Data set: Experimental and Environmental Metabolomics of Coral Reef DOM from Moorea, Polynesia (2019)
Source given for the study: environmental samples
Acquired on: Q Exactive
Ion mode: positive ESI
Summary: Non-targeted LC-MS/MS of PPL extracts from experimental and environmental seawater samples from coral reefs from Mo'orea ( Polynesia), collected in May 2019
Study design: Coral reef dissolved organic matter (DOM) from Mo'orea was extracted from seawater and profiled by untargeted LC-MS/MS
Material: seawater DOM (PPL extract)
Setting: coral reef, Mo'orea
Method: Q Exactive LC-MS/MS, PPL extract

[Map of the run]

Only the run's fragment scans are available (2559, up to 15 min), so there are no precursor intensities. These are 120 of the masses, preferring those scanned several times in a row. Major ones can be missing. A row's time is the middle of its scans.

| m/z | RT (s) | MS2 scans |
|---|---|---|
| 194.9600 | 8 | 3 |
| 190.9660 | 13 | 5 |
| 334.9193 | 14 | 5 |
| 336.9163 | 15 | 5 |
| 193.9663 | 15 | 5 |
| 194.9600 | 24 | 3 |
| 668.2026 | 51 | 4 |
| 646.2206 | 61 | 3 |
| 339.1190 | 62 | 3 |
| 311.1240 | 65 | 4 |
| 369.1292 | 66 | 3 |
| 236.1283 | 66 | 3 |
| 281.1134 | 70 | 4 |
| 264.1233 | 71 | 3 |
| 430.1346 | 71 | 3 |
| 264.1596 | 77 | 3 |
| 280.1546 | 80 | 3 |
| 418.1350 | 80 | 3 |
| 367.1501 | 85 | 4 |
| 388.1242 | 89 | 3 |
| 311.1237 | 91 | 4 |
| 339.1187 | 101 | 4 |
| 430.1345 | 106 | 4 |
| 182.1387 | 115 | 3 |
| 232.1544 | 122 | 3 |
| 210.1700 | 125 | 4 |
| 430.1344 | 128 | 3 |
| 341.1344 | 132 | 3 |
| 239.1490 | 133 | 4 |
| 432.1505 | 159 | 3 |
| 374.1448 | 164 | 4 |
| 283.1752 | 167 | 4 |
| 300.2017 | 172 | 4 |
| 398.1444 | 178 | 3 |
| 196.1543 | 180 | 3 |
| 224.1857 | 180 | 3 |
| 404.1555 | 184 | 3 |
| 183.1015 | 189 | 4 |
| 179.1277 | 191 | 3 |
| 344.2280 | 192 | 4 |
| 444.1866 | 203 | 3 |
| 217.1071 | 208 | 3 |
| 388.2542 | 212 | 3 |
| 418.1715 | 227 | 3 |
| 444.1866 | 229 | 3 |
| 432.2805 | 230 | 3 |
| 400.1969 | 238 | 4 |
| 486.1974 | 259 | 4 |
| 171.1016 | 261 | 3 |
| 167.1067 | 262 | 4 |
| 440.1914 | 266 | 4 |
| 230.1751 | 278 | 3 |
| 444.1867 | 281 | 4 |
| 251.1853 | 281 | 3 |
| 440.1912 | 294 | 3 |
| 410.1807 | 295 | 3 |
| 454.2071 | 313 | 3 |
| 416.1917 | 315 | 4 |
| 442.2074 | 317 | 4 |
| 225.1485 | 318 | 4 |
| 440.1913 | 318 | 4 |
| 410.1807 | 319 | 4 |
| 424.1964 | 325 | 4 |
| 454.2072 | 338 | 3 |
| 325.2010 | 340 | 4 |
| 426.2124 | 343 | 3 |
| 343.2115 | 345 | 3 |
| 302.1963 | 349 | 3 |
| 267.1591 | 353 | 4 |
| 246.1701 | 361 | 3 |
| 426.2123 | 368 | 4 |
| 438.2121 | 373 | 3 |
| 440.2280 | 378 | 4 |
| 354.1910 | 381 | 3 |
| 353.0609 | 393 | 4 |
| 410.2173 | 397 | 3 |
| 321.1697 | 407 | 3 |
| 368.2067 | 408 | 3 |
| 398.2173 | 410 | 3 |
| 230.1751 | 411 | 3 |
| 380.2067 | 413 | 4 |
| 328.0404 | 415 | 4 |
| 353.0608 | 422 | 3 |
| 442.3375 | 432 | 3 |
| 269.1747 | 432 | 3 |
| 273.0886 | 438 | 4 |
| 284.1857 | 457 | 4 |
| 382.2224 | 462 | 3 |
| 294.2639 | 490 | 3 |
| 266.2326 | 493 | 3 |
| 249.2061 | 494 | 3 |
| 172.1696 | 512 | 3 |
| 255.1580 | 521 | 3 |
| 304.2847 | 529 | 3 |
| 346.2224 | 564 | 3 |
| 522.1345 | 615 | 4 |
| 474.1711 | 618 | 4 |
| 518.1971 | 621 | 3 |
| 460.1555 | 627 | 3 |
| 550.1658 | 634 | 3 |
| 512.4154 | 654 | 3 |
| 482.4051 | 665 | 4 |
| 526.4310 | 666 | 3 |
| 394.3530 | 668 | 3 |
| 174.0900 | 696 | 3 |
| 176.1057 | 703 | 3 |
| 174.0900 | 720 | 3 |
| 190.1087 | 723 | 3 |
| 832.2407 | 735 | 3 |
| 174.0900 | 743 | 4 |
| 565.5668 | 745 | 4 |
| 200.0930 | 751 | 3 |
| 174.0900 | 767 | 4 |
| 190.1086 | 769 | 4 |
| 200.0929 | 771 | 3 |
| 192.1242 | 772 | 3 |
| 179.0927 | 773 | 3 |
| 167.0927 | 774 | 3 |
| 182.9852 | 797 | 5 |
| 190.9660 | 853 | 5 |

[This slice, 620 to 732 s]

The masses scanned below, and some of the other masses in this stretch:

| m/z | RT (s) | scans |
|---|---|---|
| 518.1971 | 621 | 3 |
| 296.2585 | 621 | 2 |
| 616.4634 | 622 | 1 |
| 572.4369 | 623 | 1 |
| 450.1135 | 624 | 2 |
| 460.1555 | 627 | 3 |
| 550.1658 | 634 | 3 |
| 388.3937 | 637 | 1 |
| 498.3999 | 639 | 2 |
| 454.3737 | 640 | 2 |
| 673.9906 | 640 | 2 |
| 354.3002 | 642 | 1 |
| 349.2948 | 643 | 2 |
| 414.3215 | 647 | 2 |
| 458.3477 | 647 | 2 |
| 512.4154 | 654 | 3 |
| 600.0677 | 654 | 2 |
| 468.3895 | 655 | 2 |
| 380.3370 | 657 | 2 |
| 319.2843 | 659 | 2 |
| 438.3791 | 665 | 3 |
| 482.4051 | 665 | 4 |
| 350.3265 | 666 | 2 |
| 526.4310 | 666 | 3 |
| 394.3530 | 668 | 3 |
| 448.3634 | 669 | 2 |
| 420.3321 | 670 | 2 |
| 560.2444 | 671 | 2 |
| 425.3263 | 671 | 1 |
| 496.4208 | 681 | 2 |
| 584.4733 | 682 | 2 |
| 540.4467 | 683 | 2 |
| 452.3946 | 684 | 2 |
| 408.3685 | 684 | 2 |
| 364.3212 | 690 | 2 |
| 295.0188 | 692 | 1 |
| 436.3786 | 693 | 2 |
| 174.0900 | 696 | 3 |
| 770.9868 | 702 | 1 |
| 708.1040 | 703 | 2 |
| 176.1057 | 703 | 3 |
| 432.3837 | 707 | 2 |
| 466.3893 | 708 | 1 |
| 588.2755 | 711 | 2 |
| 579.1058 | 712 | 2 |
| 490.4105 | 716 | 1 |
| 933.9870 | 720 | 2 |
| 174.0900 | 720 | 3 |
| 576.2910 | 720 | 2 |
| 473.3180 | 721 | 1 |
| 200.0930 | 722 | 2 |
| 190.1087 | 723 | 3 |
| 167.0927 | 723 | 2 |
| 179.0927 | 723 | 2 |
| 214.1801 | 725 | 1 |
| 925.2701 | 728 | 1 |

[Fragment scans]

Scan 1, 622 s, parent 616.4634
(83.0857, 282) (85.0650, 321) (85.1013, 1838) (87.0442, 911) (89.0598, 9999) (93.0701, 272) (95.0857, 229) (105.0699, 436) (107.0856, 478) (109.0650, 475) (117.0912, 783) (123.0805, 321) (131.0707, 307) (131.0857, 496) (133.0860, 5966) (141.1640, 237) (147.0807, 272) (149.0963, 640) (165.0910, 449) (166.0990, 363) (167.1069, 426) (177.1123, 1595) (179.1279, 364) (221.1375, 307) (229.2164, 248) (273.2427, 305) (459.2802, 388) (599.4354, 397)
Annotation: [M+NH4]+ of C30H62O11; a weak lead is CCCCCCCCCCOCCOCCOCCOCCOCCOCCOCCOCCOCCOCCO or something close to it. Estimated probability 0.51.
Chance of each structure for C30H62O11 [M+NH4]+:
  CCCCCCCCCCOCCOCCOCCOCCOCCOCCOCCOCCOCCOCCO 0.35
  other 0.65

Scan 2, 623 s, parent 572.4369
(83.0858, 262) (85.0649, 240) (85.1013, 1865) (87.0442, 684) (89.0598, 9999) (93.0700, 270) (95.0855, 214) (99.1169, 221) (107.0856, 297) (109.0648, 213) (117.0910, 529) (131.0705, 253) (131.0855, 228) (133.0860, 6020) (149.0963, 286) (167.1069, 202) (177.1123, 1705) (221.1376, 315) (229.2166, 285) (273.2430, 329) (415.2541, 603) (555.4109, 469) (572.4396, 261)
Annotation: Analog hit: Polidocanol | CCCCCCCCCCCCOCCOCCOCCOCCOCCOCCOCCOCCOCCO | [M+NH4]+ | delta -28.0313 | -C2H4. (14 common, 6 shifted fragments) Formula C28H58O10, [M+NH4]+. The formula is firmer than the structure.

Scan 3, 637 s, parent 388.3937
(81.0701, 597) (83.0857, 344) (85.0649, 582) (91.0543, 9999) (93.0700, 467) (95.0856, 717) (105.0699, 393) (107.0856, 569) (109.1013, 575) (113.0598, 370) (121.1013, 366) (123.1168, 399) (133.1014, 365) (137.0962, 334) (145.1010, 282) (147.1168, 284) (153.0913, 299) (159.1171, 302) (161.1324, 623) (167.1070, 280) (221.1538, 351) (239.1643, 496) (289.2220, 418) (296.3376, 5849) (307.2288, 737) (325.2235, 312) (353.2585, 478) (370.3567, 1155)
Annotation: Likely N-Benzyldimethylstearyl ammonium, CCCCCCCCCCCCCCCCCC[N+](C)(C)Cc1ccccc1 or a close isomer (C27H50N, [M]+). Estimated probability 0.87. Class: Benzene and substituted derivatives.

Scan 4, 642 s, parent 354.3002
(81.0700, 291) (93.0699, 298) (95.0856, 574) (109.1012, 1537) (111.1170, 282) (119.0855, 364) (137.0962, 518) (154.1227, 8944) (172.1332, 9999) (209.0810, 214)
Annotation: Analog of GABA-C12:0 (CCCCCCCCCCCC(=O)NCCCC(=O)O); mass difference +68.0626, +C5H8. (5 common, 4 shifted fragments) So [M+H]+ of C21H39NO3. Treat the relationship as a lead only.

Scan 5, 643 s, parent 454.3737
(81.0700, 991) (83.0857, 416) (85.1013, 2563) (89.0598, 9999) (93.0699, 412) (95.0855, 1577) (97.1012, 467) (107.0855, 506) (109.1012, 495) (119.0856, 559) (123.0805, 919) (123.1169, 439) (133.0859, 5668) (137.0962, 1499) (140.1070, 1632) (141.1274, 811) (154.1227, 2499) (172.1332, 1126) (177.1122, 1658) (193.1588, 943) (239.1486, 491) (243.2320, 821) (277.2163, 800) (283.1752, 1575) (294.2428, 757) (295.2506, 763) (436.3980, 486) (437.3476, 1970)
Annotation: Composition C23H52NO7+; not identified further. Estimated probability 0.99. Class: Organooxygen compounds.

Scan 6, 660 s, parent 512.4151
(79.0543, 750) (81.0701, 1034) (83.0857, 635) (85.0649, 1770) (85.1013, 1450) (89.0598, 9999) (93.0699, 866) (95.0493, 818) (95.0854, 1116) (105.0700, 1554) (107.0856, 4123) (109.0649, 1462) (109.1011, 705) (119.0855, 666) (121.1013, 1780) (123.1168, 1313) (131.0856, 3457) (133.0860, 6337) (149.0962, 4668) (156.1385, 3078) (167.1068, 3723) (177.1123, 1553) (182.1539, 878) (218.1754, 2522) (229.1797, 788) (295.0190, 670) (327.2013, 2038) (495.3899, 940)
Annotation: Best ion formula, uncertain: C26H58NO8+. Estimated probability 0.54.

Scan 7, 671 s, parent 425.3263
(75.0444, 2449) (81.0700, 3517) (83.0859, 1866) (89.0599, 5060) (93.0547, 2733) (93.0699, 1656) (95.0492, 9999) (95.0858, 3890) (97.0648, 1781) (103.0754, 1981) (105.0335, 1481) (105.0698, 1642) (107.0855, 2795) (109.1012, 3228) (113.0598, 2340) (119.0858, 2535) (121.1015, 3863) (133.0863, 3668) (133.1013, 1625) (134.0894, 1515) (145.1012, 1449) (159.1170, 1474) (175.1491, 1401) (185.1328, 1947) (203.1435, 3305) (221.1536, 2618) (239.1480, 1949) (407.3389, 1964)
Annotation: Best ion formula, uncertain: C25H45O5+. Estimated probability 0.88.

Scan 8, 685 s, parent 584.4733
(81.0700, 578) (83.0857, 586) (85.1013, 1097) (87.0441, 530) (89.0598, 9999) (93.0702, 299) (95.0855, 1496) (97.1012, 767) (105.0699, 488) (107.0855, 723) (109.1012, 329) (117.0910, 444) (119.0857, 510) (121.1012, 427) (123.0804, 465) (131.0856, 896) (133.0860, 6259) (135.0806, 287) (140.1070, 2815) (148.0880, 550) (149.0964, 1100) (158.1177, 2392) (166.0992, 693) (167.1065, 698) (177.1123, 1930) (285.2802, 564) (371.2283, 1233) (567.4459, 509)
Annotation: Composition C30H66NO9+; not identified further. Estimated probability 0.99. Class: Organooxygen compounds.

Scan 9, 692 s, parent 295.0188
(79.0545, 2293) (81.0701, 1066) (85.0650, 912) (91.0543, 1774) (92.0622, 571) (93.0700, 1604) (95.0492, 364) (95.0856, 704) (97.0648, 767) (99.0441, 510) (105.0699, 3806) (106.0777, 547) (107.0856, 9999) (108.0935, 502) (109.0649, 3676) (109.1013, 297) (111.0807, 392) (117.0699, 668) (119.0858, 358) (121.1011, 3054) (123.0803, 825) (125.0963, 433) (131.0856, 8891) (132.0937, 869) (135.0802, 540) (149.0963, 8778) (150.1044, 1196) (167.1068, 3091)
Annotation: By mass alone: 93.0700 C7H9+, 91.0543 C7H7+, 85.0650 C5H9O+, 81.0701 C6H9+, 79.0545 C6H7+. No formula scored well. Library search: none.

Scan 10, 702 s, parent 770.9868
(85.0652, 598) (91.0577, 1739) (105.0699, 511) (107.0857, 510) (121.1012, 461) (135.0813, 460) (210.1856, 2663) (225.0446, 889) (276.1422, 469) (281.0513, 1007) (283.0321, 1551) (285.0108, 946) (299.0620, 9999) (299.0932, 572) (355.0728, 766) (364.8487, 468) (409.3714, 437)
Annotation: By mass alone: 107.0857 C8H11+, 105.0699 C8H9+, 85.0652 C5H9O+. No formula scored well. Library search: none.

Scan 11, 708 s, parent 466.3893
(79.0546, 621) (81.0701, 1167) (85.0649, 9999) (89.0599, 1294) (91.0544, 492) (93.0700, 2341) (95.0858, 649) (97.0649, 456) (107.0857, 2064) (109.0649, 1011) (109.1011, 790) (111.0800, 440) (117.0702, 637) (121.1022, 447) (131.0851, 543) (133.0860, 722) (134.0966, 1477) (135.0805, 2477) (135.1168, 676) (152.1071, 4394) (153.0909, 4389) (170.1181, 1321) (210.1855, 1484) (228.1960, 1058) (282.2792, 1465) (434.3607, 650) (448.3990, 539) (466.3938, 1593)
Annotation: Composition C28H52NO4+; not identified further. Estimated probability 0.93.

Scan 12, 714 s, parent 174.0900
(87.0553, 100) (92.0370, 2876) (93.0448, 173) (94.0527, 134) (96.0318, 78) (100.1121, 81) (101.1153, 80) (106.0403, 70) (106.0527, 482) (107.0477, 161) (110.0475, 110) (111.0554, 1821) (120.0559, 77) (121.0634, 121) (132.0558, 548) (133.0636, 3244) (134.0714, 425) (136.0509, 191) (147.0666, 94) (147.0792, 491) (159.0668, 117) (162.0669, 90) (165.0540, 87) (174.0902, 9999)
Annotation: Mass differences fit HCN to 147.0792. By mass alone: 134.0714 C7H8N3+, 132.0558 C7H6N3+. No formula scored well. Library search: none.

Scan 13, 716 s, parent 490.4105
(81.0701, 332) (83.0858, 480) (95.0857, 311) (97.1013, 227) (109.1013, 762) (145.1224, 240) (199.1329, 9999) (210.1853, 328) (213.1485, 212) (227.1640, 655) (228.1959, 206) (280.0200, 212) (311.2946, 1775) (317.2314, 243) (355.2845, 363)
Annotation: Ion C27H56NO6+, likely [M+NH4]+ of C27H52O6; structure open. Estimated probability 0.91.

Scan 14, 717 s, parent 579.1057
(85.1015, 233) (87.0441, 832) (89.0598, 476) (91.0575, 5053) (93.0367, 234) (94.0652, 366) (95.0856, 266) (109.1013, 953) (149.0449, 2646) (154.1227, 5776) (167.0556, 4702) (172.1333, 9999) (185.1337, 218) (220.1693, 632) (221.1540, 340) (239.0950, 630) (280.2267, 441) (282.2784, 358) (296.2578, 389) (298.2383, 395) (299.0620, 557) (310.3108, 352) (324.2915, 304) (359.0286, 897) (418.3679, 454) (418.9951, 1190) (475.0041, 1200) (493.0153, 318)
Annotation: Likely siloxane background ion. A better scan would help confirm this. Estimated probability 0.93.

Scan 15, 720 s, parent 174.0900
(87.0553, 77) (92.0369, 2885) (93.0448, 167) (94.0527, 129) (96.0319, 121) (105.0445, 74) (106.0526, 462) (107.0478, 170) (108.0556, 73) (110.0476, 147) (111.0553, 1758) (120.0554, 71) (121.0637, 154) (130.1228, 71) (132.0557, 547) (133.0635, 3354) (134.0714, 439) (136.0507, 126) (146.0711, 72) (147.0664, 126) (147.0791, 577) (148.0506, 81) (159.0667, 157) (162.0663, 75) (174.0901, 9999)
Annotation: Mass differences fit HCN to 147.0791. By mass alone: 134.0714 C7H8N3+, 132.0557 C7H6N3+. No formula scored well. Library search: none.

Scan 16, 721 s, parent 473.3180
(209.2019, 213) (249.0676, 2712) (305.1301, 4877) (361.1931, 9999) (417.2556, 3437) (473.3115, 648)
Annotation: Ion C29H46O3P+, likely [M+H]+ of C29H45O3P; structure open. Estimated probability 0.92.
Chance of each structure for C29H45O3P [M+H]+:
  CC(C)(C)c1ccc(OP(C)(=O)Oc2ccc(C(C)(C)C)cc2C(C)(C)C)c(C(C)(C)C)c1 0.25
  bis(2,4-ditert-butylphenyl) methyl phosphite, COP(Oc1ccc(C(C)(C)C)cc1C(C)(C)C)Oc1ccc(C(C)(C)C)cc1C(C)(C)C 0.14
  Cc1cc(C(C)(C)C)c(OP(O)Oc2ccc(C(C)(C)C)cc2C(C)(C)C)c(C(C)(C)C)c1 0.11
  other 0.50

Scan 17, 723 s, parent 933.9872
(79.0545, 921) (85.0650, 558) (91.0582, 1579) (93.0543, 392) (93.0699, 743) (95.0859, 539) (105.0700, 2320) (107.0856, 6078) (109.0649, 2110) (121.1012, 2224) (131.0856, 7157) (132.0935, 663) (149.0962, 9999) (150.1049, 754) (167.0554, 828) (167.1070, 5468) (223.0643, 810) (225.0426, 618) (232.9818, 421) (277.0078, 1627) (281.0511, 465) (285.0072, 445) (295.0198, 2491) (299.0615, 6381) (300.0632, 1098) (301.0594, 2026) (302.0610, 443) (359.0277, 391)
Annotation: By mass alone: 167.1070 C10H15O2+, 149.0962 C10H13O+, 131.0856 C10H11+, 107.0856 C8H11+, 105.0700 C8H9+. No formula scored well. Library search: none.

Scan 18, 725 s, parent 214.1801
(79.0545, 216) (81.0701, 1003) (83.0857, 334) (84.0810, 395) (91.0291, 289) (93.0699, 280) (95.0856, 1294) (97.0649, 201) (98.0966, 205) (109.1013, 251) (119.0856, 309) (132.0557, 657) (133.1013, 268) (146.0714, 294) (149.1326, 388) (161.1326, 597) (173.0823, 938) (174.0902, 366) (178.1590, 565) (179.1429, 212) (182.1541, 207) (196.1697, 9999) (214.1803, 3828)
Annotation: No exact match. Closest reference: a known compound, CCCC(C)CC(CN)CC(=O)O ([M+H]+ 188.1645), shifted by +26.0157 (+C2H2). (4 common, 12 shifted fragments) That gives C12H23NO2 ([M+H]+). The link is tentative.

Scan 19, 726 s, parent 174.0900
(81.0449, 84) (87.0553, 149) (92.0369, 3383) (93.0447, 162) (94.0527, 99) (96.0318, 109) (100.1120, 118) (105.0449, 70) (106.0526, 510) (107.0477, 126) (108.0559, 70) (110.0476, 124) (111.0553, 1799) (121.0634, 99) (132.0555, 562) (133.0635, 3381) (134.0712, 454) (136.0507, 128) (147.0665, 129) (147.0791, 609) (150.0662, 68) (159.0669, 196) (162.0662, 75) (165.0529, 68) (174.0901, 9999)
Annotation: Mass differences fit HCN to 147.0791. By mass alone: 159.0669 C8H7N4+, 134.0712 C7H8N3+, 132.0555 C7H6N3+. No formula scored well. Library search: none.

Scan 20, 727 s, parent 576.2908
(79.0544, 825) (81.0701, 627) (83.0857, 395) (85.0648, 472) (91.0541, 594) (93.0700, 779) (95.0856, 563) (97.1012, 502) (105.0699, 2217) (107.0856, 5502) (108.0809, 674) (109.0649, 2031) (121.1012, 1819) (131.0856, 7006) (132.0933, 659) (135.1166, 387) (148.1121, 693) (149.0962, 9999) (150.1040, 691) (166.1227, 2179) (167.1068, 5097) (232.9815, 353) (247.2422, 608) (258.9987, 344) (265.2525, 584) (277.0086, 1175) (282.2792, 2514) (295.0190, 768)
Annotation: By mass alone: 167.1068 C10H15O2+, 149.0962 C10H13O+, 131.0856 C10H11+, 107.0856 C8H11+, 105.0699 C8H9+. Tentative formulas, best first: C25H48NNaO10P+, score 0.09. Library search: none.

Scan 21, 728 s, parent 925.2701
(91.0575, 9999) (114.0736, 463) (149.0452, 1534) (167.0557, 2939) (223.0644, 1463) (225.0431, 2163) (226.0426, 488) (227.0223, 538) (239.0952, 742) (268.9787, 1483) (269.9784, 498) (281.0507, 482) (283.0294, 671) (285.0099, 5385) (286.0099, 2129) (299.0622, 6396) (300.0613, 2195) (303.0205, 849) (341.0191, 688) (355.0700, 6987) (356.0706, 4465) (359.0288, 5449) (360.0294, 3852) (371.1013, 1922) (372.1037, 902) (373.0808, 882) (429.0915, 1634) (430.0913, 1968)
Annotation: Likely siloxane background ion. Estimated probability 0.95.

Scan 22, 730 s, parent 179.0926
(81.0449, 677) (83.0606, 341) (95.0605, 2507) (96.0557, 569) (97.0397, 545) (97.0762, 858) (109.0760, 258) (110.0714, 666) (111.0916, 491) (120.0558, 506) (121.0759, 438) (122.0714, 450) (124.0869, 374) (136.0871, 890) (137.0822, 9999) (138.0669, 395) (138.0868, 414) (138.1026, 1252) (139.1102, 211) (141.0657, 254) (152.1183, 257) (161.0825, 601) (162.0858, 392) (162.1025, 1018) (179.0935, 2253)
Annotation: Mass differences fit C2H2O to 137.0822. Ion C8H11N4O+, likely [M+H]+ of C8H10N4O; structure open. Estimated probability 0.82.

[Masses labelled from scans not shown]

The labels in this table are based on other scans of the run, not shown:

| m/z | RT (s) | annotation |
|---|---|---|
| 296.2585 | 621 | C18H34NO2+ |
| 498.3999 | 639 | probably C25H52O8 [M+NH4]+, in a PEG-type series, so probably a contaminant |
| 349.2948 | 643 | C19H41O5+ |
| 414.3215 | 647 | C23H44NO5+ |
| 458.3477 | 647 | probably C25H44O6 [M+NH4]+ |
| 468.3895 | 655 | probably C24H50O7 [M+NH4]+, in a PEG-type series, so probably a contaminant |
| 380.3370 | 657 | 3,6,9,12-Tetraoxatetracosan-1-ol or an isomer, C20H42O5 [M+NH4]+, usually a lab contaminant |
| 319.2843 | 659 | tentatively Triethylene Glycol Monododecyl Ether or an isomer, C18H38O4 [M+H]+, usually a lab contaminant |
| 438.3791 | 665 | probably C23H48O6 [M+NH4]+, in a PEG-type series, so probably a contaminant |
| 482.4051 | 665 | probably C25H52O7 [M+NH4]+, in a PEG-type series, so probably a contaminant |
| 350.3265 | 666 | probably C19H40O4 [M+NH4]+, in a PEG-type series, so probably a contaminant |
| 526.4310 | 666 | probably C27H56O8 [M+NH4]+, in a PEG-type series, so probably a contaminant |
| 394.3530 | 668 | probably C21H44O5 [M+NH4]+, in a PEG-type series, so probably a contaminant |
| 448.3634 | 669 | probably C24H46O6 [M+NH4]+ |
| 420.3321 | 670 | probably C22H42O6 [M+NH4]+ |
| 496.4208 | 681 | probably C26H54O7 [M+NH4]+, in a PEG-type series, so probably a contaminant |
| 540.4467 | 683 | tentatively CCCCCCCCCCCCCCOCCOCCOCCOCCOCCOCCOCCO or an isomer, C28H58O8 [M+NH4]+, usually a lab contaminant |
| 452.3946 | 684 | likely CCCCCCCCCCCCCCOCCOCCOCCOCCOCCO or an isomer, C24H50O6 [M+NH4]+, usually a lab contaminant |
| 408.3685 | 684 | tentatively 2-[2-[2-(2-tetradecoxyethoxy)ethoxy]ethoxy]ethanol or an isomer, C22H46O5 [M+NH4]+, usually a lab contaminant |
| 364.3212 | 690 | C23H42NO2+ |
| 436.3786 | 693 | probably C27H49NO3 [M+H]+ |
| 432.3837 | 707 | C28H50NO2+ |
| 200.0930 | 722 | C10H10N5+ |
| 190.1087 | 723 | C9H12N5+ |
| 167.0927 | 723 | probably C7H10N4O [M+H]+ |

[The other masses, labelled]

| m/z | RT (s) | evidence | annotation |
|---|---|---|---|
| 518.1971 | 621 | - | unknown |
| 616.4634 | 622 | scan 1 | tentatively CCCCCCCCCCOCCOCCOCCOCCOCCOCCOCCOCCOCCOCCO or an isomer, C30H62O11 [M+NH4]+, usually a lab contaminant |
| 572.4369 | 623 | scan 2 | probably C28H58O10 [M+NH4]+, in a PEG-type series, so probably a contaminant |
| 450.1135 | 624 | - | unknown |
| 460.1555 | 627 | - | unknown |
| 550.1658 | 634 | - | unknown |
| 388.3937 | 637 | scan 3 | likely N-Benzyldimethylstearyl ammonium or an isomer, C27H50N [M]+, usually a lab contaminant |
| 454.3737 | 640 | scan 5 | C23H52NO7+, in a PEG-type series, so probably a contaminant |
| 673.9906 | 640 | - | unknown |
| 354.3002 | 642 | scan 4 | probably C21H39NO3 [M+H]+ |
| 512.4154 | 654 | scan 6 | tentatively C26H58NO8+, in a PEG-type series, so probably a contaminant |
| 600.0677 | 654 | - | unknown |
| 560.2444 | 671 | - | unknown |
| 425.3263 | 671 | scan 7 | tentatively C25H45O5+ |
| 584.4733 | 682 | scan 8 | C30H66NO9+, in a PEG-type series, so probably a contaminant |
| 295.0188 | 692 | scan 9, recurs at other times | unknown (perhaps background, or a peak's tail) |
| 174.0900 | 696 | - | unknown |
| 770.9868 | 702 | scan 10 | unknown |
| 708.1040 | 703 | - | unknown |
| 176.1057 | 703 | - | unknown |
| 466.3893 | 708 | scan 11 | C28H52NO4+ |
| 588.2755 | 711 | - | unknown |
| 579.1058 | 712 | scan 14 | probably a siloxane background ion |
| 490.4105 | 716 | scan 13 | probably C27H52O6 [M+NH4]+ |
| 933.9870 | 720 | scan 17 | unknown |
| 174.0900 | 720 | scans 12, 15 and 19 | unknown |
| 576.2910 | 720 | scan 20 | unknown |
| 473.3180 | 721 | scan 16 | probably C29H45O3P [M+H]+ |
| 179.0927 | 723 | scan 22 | probably C8H10N4O [M+H]+ |
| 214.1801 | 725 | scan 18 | probably C12H23NO2 [M+H]+ |
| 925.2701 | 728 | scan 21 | probably a siloxane background ion |